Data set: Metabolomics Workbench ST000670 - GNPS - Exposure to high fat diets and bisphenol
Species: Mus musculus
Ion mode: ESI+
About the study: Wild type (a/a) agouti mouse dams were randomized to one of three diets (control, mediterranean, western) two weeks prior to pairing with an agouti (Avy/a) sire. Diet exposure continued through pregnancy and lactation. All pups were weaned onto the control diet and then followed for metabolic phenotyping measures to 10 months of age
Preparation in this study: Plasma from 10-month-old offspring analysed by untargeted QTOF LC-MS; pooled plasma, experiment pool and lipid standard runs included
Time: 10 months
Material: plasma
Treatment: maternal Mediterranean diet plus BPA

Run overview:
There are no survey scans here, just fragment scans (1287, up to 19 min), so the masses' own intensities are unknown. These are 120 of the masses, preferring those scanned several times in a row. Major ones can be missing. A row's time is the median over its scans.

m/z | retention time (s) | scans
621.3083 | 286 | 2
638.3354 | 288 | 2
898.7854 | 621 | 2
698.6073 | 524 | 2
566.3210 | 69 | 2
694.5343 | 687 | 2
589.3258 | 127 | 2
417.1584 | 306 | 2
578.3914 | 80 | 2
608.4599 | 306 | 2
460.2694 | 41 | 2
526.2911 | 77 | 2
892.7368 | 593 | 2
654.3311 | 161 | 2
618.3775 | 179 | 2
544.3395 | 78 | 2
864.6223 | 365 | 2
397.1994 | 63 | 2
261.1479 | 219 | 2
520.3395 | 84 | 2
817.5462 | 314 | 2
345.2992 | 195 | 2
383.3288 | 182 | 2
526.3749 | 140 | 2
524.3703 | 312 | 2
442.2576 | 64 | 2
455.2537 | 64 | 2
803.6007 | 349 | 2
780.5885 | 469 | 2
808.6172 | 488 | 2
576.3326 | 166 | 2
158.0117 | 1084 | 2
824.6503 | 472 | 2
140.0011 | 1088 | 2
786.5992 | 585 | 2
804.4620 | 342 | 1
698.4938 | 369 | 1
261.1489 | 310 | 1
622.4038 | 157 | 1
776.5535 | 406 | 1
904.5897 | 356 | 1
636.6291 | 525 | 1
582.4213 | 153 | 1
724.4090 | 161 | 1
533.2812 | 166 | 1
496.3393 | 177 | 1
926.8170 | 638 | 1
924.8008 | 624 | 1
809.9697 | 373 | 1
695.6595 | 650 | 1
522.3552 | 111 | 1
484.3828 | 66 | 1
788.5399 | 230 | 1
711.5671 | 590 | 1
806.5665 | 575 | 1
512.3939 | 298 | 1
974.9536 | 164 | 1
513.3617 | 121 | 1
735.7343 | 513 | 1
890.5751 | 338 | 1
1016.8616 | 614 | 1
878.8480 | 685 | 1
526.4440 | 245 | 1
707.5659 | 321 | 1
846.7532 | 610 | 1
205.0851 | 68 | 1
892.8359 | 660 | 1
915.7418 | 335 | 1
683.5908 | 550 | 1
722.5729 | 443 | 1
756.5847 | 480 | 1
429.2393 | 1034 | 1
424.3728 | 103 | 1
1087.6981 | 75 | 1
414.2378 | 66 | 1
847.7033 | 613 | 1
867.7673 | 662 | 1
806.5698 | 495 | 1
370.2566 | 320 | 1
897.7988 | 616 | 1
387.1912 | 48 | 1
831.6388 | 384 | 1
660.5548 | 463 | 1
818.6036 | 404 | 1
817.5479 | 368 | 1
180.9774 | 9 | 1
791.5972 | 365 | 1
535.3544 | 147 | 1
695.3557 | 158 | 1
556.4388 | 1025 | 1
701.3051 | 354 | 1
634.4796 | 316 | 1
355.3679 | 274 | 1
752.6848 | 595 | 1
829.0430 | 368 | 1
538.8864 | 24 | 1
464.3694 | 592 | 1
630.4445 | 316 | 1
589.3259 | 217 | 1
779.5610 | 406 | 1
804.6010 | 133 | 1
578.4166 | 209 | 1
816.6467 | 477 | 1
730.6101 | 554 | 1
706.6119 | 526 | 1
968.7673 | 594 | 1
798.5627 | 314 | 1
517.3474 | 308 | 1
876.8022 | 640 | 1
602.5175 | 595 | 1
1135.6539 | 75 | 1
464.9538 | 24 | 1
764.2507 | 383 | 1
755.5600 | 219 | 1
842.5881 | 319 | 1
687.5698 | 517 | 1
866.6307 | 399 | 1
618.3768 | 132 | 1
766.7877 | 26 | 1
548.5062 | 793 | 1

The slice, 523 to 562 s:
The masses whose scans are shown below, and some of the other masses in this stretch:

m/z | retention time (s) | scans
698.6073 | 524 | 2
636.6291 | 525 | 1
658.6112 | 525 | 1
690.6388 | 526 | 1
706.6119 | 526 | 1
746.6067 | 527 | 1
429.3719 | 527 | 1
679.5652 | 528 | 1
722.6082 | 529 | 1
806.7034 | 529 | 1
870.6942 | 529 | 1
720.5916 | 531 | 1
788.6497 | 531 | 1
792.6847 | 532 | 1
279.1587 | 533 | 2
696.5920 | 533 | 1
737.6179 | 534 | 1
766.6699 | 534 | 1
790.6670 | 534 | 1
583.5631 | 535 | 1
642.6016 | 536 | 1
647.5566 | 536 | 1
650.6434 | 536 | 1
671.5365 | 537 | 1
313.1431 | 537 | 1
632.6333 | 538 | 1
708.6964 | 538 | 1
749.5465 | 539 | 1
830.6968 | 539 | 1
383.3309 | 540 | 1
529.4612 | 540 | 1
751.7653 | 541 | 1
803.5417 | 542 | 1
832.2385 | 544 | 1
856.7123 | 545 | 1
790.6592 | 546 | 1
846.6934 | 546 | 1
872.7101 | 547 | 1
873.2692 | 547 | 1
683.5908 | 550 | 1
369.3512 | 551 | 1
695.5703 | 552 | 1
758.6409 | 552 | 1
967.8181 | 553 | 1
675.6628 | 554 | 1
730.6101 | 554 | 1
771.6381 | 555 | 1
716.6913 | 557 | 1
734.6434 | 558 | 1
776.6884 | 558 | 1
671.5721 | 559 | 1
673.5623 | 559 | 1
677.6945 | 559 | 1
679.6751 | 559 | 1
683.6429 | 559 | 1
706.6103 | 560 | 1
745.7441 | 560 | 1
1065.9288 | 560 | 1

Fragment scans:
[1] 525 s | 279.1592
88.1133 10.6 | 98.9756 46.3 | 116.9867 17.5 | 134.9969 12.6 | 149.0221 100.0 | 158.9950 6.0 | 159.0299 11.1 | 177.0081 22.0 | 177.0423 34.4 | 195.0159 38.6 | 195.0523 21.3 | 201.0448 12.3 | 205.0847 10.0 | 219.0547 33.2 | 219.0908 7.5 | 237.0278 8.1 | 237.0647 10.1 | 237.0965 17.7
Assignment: Ion C16H23O4+, likely [M+H]+ of C16H22O4; structure open. Much of the strong signal is not assigned to this ion.

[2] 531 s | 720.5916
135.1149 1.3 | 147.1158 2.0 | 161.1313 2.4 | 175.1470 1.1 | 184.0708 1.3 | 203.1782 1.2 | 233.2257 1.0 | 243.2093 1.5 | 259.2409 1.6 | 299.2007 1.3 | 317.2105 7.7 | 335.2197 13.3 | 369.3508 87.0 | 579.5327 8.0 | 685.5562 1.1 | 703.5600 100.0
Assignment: Tentatively CCCCCC(O)C=CC1C(=O)C=CC1CC=CCCCC(=O)OC1CCC2(C)C(=CCC3C2CCC2(C)C(C(C)CCCC(C)C)CCC32)C1 (C47H74O4, [M+NH4]+). Likely class: Steroids and steroid derivatives.
Possible structures for C47H74O4 [M+NH4]+ (probability):
  CCCCCC(O)C=CC1C(=O)C=CC1CC=CCCCC(=O)OC1CCC2(C)C(=CCC3C2CCC2(C)C(C(C)CCCC(C)C)CCC32)C1 61%
  none of these 39%
Peaks:
  703.5600 C47H75O4+ (NH3 lost)
  579.5327 C37H71O4+
  369.3508 C27H45+
  335.2197 C20H31O4+
  317.2105 C20H29O3+

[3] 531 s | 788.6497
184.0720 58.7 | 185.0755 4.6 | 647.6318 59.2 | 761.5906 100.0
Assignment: Tentative composition C45H91NO7P+.
Peaks:
  647.6318 C43H83O3+
  184.0720 C5H15NO4P+

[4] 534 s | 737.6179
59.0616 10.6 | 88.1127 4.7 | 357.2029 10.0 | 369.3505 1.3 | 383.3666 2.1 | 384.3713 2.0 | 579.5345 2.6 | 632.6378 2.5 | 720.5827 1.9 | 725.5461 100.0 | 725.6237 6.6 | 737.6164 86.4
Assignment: Composition C47H81N2O4+; not identified further. This ion alone may not settle the call.

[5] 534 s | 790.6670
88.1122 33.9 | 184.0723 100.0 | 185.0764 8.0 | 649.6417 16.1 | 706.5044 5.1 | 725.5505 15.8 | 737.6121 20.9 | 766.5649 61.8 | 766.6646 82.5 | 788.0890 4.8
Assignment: Tentative composition C45H93NO7P+. This scan alone may not settle the call.

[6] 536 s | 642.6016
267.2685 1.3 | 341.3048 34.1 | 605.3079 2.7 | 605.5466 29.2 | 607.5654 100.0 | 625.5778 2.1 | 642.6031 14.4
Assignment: Fragments are those of a diacylglycerol. Mass fits DG 18:0_18:0, C39H76O5, as [M+NH4]+.
Peaks:
  642.6031 C39H80NO5+ precursor
  607.5654 C39H75O4+ (H2O + NH3 lost)
  341.3048 C21H41O3+

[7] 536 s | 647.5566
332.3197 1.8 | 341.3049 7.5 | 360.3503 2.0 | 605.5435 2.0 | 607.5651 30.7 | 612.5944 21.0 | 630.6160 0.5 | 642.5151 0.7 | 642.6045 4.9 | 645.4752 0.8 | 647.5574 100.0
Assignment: Appears at about the same time as scan 6, and the two masses fit one molecule, C39H76O5, as [M+NH4]+ there and [M+Na]+ here. That would make the ion C39H76NaO5+.
Peaks:
  647.5574 C39H76NaO5+ precursor
  605.5435 C37H74NaO4+ (C2H2O lost)
  341.3049 C21H41O3+

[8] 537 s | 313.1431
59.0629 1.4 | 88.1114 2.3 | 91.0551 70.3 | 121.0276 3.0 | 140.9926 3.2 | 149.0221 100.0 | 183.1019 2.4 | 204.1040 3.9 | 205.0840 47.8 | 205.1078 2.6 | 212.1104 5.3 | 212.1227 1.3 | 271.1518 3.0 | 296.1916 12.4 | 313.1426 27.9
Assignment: [M+H]+ of C19H20O4; probably Benzyl butyl phthalate, CCCCOC(=O)c1ccccc1C(=O)OCc1ccccc1 or a near isomer. This scan alone may not settle the call.
Peaks:
  313.1426 C19H21O4+ precursor
  149.0221 C8H5O3+
  91.0551 C7H7+

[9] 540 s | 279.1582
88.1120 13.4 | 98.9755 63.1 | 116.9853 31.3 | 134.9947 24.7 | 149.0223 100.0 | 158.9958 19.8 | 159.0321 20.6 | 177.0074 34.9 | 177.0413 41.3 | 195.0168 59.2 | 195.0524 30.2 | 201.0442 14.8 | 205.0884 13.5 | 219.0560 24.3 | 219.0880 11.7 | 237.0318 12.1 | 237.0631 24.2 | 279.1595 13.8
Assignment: Ion C16H23O4+, likely [M+H]+ of C16H22O4; structure open. Much of the strong signal is not assigned to this ion.

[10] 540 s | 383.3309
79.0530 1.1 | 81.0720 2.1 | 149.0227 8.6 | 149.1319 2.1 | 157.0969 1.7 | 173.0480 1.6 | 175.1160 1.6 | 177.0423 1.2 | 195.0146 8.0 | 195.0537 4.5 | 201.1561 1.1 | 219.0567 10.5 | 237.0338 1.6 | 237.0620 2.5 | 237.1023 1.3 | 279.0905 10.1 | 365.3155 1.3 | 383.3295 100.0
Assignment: Tentative composition C27H43O+. The call may need more than this one scan.

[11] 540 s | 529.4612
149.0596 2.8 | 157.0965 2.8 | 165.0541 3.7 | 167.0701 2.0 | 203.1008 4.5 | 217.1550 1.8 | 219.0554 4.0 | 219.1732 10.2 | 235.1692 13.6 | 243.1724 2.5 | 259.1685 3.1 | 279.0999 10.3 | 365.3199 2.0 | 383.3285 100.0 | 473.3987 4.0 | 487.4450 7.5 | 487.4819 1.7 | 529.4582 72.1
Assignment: Ion C35H61O3+, likely [M+H]+ of C35H60O3; structure open. This scan alone may not settle the call.
Possible structures for C35H60O3 [M+H]+ (probability):
  CCCCCCCCCCCCCCCCCCOC(=O)C=Cc1cc(C(C)(C)C)c(O)c(C(C)(C)C)c1 37%
  none of these 63%
Peaks:
  529.4582 C35H61O3+ precursor
  473.3987 C31H53O3+ (C4H8 lost)
  383.3285 C27H43O+
  235.1692 C15H23O2+
  219.1732 C15H23O+

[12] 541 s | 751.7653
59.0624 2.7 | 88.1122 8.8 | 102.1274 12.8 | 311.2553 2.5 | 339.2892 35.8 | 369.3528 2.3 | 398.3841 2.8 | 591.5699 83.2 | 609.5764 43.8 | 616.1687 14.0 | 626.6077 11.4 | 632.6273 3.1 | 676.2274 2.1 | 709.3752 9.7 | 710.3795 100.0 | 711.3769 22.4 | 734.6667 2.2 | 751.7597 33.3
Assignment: Low-mass fragments fit 102.1274 C6H16N+, 88.1122 C5H14N+.

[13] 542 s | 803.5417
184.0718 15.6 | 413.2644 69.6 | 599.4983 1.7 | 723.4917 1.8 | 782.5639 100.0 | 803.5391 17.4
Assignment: Tentative composition C48H76NaO8+.

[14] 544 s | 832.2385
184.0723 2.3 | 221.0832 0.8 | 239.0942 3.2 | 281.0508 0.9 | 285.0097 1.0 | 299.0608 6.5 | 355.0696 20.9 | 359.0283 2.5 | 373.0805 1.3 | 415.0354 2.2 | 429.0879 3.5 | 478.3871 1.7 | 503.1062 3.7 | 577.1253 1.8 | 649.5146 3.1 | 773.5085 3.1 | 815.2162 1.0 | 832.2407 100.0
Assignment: Likely siloxane background ion. This scan alone may not settle the call.

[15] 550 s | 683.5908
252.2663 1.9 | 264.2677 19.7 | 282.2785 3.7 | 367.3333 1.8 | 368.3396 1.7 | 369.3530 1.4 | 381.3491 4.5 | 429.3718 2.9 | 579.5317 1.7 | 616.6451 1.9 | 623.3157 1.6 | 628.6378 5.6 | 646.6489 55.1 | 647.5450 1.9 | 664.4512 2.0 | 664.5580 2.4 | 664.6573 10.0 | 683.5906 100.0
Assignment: Likely inorganic or metal-containing ion.

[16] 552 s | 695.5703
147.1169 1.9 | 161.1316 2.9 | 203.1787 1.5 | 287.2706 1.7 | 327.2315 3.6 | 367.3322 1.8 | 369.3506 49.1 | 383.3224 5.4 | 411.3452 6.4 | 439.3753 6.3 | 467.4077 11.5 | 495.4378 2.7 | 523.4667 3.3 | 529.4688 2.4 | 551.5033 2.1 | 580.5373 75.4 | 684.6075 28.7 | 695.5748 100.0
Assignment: Likely inorganic or metal-containing ion. This scan alone may not settle the call.

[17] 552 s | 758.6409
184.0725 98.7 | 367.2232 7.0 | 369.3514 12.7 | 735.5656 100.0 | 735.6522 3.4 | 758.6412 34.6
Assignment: Tentative composition C44H89NO6P+.
Peaks:
  758.6412 C44H89NO6P+ precursor
  369.3514 C27H45+
  367.2232 C17H36O6P+
  184.0725 C5H15NO4P+

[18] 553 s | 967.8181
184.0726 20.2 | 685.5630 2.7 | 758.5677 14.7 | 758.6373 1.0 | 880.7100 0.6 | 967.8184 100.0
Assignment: Tentative composition C57H112N2O7P+.
Peaks:
  967.8184 C57H112N2O7P+ precursor
  758.6373 C44H89NO6P+
  685.5630 C39H78N2O5P+
  184.0726 C5H15NO4P+

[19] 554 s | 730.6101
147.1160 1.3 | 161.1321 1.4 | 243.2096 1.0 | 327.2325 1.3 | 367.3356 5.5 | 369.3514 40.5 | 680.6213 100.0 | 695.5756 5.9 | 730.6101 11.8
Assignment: Tentative composition C49H80NO3+. This scan alone may not settle the call. Much of the strong signal is not assigned to this ion.

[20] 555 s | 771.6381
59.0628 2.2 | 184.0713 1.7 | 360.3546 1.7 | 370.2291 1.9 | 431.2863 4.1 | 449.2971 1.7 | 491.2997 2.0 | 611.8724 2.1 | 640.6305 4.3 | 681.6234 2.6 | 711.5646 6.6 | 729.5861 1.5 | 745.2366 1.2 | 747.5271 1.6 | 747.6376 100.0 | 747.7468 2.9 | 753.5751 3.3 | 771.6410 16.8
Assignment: Tentative composition C51H83N2O3+. This ion alone may not settle the call.

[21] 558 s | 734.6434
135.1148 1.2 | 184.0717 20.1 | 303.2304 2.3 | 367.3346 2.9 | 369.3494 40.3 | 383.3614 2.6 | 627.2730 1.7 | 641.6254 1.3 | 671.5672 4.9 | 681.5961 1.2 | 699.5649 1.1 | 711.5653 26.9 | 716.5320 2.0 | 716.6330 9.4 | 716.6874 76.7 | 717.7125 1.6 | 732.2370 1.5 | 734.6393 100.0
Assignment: Tentative composition C49H84NO3+. This scan alone may not settle the call.

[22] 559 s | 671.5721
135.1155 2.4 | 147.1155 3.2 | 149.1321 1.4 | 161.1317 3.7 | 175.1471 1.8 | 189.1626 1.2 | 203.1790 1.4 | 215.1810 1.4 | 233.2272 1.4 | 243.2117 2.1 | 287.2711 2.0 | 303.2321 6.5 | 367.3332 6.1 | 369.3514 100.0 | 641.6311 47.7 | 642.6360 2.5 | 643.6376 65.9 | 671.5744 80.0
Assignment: Tentatively the lipid CE 20:5 (C47H74O2, [M+H]+).

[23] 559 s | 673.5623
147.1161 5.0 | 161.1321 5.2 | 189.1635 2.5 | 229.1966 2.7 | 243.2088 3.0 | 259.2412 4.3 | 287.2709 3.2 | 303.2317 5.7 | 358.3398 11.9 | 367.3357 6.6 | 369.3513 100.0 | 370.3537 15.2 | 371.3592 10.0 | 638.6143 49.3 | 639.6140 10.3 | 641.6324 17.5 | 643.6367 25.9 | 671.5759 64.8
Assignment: Low-mass fragments fit 161.1321 C12H17+, 147.1161 C11H15+.

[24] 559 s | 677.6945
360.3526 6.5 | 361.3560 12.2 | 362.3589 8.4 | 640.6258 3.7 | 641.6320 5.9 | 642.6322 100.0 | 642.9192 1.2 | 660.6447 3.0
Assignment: Likely inorganic or metal-containing ion.

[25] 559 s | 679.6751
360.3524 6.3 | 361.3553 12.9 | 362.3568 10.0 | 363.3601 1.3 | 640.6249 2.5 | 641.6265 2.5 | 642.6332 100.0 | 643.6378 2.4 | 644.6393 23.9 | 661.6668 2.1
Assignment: Likely inorganic or metal-containing ion.

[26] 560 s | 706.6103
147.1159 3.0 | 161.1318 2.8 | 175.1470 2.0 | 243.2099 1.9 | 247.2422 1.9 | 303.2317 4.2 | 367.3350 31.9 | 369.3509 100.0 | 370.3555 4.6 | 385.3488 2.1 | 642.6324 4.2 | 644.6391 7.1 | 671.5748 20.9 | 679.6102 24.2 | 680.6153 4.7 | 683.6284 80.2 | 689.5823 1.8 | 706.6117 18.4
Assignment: Probably CE 20:4;O, C47H76O3, as [M+NH4]+.
Peaks:
  706.6117 C47H80NO3+ precursor
  671.5748 C47H75O2+ (H2O + NH3 lost)
  369.3509 C27H45+
  367.3350 C27H43+
  303.2317 C20H31O2+

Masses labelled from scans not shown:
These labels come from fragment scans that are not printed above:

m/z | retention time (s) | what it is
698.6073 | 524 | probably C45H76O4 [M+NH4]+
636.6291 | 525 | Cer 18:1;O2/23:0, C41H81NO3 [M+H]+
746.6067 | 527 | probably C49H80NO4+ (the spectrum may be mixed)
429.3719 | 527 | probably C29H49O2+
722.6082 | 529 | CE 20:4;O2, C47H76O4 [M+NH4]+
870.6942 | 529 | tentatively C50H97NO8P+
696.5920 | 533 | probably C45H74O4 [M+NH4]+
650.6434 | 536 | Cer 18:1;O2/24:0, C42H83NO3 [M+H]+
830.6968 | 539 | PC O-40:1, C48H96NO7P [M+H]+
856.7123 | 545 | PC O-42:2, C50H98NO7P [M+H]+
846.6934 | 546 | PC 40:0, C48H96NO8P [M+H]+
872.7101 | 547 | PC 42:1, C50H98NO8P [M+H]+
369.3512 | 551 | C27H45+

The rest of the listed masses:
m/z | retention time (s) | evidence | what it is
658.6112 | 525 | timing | probably [M+Na]+ of the molecule that gives 636.6291 (Cer 18:1;O2/23:0)
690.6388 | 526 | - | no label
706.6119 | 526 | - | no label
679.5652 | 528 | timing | probably [M+H]+ of the molecule that gives 696.5920 (C45H74O4)
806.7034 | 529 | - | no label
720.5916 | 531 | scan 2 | tentatively CCCCCC(O)C=CC1C(=O)C=CC1CC=CCCCC(=O)OC1CCC2(C)C(=CCC3C2CCC2(C)C(C(C)CCCC(C)C)CCC32)C1, C47H74O4 [M+NH4]+
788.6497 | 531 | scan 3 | tentatively C45H91NO7P+
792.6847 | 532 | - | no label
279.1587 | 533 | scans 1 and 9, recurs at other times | probably C16H22O4 [M+H]+ (the spectrum may be mixed) (perhaps background, or a peak's tail)
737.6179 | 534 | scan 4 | probably C47H81N2O4+
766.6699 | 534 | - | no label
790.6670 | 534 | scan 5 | tentatively C45H93NO7P+
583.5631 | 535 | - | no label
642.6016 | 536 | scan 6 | DG 18:0_18:0, C39H76O5 [M+NH4]+
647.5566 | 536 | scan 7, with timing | probably [M+Na]+ of the molecule that gives 642.6016 (DG 18:0_18:0)
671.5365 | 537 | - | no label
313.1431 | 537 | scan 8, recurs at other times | likely Benzyl butyl phthalate or an isomer, C19H20O4 [M+H]+, usually a lab contaminant (perhaps background, or a peak's tail)
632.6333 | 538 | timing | probably [M+H-H2O]+ of the molecule that gives 650.6434 (Cer 18:1;O2/24:0)
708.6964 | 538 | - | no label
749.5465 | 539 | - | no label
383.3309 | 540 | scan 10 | tentatively C27H43O+
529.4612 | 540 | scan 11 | probably C35H60O3 [M+H]+
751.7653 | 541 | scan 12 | no label
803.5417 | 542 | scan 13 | tentatively C48H76NaO8+
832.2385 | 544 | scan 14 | probably a siloxane background ion
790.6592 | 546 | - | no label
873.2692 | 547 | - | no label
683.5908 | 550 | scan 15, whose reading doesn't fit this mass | no label
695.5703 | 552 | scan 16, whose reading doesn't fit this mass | no label
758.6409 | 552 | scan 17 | tentatively C44H89NO6P+
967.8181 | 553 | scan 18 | tentatively C57H112N2O7P+
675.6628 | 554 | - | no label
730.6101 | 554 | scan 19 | tentatively C49H80NO3+ (the spectrum may be mixed)
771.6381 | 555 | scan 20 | tentatively C51H83N2O3+
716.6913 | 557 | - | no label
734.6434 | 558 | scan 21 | tentatively C49H84NO3+
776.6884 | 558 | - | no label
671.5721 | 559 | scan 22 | tentatively CE 20:5, C47H74O2 [M+H]+
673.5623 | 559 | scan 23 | no label
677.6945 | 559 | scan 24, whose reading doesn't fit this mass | no label
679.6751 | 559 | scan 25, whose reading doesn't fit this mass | no label
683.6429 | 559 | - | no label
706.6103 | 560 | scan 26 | likely CE 20:4;O, C47H76O3 [M+NH4]+
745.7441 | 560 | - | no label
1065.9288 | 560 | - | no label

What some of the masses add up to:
- At 525 s, 2 masses probably come from one molecule, Cer 18:1;O2/23:0 (C41H81NO3): 636.6291 [M+H]+ and 658.6112 [M+Na]+.
- At 533 s, 2 masses probably come from one molecule, C45H74O4: 696.5920 [M+NH4]+ and 679.5652 [M+H]+.
- At 536 s, 2 masses probably come from one molecule, DG 18:0_18:0 (C39H76O5): 642.6016 [M+NH4]+ and 647.5566 [M+Na]+.
- At 536 s, 2 masses probably come from one molecule, Cer 18:1;O2/24:0 (C42H83NO3): 650.6434 [M+H]+ and 632.6333 [M+H-H2O]+.